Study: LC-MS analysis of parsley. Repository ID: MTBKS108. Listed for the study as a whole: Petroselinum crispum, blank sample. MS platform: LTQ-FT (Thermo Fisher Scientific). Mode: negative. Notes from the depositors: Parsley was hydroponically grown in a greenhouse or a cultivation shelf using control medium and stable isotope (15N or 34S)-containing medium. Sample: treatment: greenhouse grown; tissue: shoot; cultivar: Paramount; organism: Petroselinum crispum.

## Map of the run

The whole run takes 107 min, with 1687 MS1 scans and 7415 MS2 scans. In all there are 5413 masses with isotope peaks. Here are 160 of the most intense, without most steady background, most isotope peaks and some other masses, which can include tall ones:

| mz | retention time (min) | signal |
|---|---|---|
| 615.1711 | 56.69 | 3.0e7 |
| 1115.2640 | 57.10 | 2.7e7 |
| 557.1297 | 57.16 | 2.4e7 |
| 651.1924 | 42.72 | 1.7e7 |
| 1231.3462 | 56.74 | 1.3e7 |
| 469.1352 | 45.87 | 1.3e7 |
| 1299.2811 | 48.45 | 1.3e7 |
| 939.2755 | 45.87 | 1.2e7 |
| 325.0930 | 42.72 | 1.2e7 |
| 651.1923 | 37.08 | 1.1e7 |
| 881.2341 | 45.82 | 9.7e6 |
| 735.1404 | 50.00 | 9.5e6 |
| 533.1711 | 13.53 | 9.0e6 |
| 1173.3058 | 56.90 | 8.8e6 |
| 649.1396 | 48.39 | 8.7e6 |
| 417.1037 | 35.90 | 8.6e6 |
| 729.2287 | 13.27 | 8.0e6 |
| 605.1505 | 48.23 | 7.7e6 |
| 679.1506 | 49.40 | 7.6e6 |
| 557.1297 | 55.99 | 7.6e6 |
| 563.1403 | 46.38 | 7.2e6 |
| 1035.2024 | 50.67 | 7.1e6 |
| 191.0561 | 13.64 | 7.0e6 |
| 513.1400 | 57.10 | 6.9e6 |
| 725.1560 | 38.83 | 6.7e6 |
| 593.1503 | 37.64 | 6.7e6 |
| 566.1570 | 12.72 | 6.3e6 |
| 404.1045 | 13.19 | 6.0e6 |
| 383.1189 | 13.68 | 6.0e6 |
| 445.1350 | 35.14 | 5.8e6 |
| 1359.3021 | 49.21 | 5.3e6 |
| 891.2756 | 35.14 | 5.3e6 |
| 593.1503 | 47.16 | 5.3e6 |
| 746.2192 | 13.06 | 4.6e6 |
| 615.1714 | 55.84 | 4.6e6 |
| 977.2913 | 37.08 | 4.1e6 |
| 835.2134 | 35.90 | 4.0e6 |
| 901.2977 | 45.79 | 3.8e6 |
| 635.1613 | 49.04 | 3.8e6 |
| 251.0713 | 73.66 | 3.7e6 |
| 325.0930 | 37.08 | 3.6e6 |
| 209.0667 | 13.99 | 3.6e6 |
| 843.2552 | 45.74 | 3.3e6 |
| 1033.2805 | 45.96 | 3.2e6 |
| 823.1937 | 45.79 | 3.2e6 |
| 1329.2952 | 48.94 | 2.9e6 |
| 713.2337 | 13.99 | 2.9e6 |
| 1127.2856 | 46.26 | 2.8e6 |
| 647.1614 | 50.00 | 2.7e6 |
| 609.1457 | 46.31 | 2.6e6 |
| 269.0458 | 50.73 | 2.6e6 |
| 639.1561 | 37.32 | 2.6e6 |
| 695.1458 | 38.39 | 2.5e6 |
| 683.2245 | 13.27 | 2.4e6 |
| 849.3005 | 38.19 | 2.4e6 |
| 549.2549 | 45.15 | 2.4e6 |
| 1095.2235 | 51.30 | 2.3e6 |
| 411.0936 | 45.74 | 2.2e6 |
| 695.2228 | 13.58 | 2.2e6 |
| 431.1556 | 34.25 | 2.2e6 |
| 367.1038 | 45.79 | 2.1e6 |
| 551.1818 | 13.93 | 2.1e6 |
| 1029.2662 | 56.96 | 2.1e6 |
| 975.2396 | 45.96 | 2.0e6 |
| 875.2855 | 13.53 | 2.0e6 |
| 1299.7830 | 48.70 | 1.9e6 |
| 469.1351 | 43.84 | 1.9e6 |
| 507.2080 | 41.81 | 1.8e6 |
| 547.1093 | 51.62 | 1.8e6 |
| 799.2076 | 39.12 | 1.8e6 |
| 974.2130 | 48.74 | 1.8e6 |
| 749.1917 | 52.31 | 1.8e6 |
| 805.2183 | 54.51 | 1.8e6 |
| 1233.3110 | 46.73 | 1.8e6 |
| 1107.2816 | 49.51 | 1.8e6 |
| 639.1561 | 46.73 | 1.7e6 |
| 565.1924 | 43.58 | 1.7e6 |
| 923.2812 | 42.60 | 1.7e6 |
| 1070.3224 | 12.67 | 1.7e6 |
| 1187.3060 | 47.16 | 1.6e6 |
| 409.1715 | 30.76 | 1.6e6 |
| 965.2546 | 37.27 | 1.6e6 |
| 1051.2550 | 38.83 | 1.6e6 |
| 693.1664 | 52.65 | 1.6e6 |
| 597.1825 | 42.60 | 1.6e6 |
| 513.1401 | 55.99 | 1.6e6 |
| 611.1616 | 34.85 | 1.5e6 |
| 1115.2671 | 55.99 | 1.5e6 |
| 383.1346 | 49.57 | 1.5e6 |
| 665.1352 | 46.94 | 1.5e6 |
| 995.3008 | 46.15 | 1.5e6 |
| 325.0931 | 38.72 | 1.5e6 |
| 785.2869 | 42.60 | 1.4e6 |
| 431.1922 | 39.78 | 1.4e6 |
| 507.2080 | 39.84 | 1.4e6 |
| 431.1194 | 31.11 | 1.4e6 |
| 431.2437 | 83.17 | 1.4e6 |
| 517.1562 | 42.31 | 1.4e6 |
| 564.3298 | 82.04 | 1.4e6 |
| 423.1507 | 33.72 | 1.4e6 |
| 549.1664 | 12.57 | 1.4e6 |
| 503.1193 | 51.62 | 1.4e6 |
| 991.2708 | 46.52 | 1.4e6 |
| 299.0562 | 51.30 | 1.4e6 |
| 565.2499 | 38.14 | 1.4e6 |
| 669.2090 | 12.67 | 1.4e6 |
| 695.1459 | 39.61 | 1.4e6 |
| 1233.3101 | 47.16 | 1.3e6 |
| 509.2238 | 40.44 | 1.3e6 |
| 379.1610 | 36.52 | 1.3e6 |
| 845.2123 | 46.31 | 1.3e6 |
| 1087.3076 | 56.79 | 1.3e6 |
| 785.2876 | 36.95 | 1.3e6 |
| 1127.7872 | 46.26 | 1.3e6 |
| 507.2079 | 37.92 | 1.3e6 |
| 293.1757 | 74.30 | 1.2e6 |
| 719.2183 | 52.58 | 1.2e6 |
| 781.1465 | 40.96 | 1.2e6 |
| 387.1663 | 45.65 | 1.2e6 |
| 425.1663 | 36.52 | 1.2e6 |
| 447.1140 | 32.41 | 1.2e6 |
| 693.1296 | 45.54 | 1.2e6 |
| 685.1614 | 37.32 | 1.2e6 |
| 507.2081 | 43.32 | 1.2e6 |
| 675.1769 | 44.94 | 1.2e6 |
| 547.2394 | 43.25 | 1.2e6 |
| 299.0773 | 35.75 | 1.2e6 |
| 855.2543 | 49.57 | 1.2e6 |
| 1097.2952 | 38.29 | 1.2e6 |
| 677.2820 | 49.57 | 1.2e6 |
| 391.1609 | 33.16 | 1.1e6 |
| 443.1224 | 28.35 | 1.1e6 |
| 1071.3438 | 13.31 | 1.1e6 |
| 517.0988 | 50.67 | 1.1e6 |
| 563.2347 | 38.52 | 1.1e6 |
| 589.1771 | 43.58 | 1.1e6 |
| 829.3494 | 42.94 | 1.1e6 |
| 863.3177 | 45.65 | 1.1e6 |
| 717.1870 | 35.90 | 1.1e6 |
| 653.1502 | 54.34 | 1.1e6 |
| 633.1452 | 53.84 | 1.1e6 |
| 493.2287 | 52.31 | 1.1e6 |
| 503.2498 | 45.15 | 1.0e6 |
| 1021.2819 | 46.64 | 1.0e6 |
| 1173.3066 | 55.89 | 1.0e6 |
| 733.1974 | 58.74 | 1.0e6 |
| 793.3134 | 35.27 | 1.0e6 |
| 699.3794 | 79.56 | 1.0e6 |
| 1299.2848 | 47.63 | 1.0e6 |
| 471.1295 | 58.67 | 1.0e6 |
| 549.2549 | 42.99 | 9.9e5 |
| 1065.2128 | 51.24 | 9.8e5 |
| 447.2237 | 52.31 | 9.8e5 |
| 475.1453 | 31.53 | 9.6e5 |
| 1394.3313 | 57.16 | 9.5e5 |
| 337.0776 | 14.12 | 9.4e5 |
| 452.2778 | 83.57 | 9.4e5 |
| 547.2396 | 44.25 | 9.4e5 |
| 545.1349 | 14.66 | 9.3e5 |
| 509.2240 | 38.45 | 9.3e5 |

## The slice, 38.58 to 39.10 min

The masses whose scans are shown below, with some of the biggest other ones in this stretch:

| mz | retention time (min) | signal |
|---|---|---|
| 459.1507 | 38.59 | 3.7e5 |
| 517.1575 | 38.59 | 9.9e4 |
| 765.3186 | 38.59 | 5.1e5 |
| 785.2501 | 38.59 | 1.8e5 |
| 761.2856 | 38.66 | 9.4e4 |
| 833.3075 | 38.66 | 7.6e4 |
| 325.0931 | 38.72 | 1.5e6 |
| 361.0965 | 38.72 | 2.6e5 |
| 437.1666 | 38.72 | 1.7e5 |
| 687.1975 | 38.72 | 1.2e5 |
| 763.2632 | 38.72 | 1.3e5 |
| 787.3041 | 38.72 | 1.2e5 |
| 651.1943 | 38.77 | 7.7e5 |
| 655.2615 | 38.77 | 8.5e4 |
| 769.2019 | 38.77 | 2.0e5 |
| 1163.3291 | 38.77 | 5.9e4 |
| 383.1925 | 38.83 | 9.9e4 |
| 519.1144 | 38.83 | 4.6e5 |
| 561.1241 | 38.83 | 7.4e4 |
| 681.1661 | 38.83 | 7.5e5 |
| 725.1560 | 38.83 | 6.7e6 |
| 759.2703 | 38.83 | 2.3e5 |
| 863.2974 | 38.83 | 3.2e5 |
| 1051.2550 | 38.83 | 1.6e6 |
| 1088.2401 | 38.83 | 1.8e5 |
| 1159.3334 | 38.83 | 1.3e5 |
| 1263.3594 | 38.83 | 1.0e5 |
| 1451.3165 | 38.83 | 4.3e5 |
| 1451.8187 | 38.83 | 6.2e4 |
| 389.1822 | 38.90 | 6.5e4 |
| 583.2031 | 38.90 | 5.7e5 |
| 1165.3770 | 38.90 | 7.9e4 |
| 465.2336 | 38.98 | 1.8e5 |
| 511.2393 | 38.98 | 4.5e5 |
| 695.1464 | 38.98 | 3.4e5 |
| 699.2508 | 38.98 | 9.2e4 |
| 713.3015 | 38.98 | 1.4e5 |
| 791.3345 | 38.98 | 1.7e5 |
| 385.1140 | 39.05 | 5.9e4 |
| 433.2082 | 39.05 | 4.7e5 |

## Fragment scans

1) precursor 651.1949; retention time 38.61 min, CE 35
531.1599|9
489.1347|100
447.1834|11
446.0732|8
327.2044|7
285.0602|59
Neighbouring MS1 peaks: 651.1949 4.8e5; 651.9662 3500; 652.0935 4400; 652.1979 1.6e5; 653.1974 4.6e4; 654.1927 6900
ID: Tentative composition C30H35O16-. This scan alone may not settle the call. Much of the strong signal is not assigned to this ion.

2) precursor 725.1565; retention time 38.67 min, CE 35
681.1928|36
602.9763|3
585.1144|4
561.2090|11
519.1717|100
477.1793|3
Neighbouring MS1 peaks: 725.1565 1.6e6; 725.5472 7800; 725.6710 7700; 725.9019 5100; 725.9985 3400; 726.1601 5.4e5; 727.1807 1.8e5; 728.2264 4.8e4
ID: Tentative composition C31H33O20-. This scan alone may not settle the call.

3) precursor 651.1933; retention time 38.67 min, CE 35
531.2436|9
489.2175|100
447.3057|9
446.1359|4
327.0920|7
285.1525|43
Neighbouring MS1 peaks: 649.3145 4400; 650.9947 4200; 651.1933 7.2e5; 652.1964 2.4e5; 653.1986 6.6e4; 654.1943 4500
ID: Tentative composition C30H35O16-. This scan alone may not settle the call.

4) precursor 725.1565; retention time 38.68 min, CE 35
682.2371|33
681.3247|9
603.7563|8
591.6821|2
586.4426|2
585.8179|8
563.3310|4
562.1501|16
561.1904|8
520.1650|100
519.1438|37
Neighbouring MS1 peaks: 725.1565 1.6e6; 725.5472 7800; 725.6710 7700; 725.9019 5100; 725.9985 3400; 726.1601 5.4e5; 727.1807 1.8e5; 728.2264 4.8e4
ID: Tentative composition C31H33O20-. This scan alone may not settle the call. Much of the strong signal is not assigned to this ion.

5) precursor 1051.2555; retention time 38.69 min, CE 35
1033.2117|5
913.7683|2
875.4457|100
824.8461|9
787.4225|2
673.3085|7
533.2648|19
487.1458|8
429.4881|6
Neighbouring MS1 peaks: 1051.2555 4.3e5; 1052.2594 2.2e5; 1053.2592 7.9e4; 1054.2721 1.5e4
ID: Tentative composition C46H51O28-. This scan alone may not settle the call. Much of the strong signal is not assigned to this ion.

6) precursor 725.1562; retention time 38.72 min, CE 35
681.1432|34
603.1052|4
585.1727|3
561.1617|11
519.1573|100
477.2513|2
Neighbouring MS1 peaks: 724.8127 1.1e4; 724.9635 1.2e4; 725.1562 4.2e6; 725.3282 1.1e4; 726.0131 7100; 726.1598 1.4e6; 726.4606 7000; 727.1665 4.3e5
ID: Tentative composition C31H33O20-. This scan alone may not settle the call.

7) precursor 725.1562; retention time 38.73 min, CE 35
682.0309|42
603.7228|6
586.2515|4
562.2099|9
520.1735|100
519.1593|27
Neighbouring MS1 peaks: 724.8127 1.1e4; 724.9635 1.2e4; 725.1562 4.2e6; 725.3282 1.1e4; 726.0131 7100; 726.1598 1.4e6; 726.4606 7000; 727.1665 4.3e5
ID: Tentative composition C31H33O20-. This scan alone may not settle the call. Confidence 0.73.

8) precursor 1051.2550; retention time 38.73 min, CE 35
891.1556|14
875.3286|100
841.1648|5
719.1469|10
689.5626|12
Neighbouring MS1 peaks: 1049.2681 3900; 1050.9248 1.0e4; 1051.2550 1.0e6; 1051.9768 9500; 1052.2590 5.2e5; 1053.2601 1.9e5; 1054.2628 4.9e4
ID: Tentative composition C46H51O28-. This scan alone may not settle the call. Much of the strong signal is not assigned to this ion.

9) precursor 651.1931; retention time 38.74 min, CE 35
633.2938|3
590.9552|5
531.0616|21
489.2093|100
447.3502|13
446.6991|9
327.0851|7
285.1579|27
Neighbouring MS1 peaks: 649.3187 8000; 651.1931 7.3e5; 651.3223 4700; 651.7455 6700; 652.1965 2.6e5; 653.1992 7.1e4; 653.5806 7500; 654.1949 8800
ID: Tentative composition C30H35O16-. This scan alone may not settle the call.

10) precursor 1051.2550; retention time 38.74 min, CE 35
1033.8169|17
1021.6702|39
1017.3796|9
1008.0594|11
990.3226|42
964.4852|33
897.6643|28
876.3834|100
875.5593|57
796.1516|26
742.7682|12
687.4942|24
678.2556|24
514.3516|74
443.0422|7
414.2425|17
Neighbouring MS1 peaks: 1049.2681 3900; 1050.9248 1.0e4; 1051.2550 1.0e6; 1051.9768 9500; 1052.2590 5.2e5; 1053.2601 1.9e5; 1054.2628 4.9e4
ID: Tentative composition C46H51O28-. This scan alone may not settle the call. Much of the strong signal is not assigned to this ion.

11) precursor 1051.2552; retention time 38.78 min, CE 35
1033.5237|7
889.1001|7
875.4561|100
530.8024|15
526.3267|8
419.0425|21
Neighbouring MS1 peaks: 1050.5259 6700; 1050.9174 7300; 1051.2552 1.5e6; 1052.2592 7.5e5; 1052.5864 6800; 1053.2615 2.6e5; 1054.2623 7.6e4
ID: Tentative composition C46H51O28-. This scan alone may not settle the call. Much of the strong signal is not assigned to this ion.

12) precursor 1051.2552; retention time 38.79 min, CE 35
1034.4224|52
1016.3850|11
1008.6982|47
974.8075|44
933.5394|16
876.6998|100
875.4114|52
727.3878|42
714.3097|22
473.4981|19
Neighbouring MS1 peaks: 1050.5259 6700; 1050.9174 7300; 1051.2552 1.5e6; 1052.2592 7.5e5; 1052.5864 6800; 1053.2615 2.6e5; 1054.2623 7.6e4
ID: Tentative composition C46H51O28-. This scan alone may not settle the call. Much of the strong signal is not assigned to this ion.

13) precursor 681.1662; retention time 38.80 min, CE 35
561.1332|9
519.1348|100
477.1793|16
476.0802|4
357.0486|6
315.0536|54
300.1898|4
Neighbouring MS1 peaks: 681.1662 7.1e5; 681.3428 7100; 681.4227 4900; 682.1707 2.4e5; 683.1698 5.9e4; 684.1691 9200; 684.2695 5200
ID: Tentative composition C30H33O18-. Confidence 0.80.
Peak formulas, by exact mass:
- 519.1348: C21H27O15-

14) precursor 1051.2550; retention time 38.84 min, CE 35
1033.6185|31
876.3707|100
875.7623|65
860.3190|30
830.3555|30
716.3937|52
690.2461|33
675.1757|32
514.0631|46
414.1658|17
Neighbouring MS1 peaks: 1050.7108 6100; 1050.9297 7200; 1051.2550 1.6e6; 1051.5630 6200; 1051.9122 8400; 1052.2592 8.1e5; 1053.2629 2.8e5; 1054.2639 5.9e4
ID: Tentative composition C46H51O28-. This scan alone may not settle the call. Much of the strong signal is not assigned to this ion.

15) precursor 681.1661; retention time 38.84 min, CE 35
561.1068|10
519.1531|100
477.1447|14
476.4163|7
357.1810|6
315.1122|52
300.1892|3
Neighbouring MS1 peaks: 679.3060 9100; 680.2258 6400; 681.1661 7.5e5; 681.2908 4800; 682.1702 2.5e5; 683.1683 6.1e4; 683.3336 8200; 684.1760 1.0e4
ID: Tentative composition C30H33O18-. This scan alone may not settle the call. Confidence 0.79.
Peak formulas, by exact mass:
- 519.1531: C25H27O12-

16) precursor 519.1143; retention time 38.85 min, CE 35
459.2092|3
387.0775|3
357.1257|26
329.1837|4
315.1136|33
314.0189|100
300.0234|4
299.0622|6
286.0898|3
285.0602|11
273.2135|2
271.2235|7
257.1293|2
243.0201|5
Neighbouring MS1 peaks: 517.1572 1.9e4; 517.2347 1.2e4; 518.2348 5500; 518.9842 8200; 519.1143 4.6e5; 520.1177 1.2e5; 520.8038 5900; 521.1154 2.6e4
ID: Tentative composition C24H23O13-. May be an in-source fragment. Much of the strong signal is not assigned to this ion.

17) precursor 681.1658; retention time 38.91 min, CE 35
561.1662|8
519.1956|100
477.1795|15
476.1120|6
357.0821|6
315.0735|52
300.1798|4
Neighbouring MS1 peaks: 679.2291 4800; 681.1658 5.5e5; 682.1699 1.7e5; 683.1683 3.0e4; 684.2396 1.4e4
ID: Tentative composition C30H33O18-. This scan alone may not settle the call. Much of the strong signal is not assigned to this ion.

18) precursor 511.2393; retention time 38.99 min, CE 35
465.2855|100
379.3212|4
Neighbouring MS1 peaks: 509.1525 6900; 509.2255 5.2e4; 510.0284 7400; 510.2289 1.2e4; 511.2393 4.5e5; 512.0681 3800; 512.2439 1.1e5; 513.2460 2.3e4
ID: Tentative composition C22H39O13-. This scan alone may not settle the call. Much of the strong signal is not assigned to this ion.

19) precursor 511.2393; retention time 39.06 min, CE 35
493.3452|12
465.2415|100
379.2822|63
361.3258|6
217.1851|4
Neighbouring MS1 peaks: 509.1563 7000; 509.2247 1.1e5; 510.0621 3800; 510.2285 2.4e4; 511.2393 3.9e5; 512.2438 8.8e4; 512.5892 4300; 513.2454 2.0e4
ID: Ion formula C22H39O13-; adduct and structure open. This scan alone may not settle the call.

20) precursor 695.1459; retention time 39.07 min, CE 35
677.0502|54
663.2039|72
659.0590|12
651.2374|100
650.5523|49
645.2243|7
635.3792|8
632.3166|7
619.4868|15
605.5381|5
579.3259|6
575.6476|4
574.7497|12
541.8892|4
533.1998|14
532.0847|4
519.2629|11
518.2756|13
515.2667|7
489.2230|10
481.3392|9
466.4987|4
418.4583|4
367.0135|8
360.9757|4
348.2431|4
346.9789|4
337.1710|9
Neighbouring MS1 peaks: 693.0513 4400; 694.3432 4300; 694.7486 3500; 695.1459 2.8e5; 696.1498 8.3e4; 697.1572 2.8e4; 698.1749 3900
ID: Tentative composition C30H31O19-. Much of the strong signal is not assigned to this ion.

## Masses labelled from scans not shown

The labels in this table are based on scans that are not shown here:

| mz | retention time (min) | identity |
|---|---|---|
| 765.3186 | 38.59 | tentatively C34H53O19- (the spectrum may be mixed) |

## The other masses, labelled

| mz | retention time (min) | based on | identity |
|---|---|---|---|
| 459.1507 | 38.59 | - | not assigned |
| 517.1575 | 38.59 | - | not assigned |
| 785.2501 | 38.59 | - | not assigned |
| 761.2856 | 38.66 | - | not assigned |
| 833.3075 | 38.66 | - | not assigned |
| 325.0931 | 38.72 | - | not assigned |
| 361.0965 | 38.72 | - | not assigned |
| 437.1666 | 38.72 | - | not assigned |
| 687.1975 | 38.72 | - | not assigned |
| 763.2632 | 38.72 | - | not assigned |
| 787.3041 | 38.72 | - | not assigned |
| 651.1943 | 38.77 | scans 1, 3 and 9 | tentatively C30H35O16- (the spectrum may be mixed) |
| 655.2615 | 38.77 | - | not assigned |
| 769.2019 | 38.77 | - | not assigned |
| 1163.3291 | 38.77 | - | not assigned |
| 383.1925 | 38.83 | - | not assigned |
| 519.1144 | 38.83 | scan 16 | tentatively C24H23O13- (the spectrum may be mixed) |
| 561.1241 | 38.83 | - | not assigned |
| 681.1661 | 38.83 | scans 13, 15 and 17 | tentatively C30H33O18- |
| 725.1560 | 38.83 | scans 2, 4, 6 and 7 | tentatively C31H33O20- |
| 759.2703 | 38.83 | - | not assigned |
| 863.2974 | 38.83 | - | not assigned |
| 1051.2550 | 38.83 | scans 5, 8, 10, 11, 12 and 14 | tentatively C46H51O28- (the spectrum may be mixed) |
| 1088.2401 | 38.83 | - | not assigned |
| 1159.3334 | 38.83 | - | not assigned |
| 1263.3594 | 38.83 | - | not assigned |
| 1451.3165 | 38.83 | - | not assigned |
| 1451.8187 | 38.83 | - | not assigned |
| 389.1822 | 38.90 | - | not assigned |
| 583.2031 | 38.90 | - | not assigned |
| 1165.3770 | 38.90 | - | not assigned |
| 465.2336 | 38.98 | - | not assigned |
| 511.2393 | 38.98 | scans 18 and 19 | tentatively C22H39O13- (the spectrum may be mixed) |
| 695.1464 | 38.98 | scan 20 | tentatively C30H31O19- (the spectrum may be mixed) |
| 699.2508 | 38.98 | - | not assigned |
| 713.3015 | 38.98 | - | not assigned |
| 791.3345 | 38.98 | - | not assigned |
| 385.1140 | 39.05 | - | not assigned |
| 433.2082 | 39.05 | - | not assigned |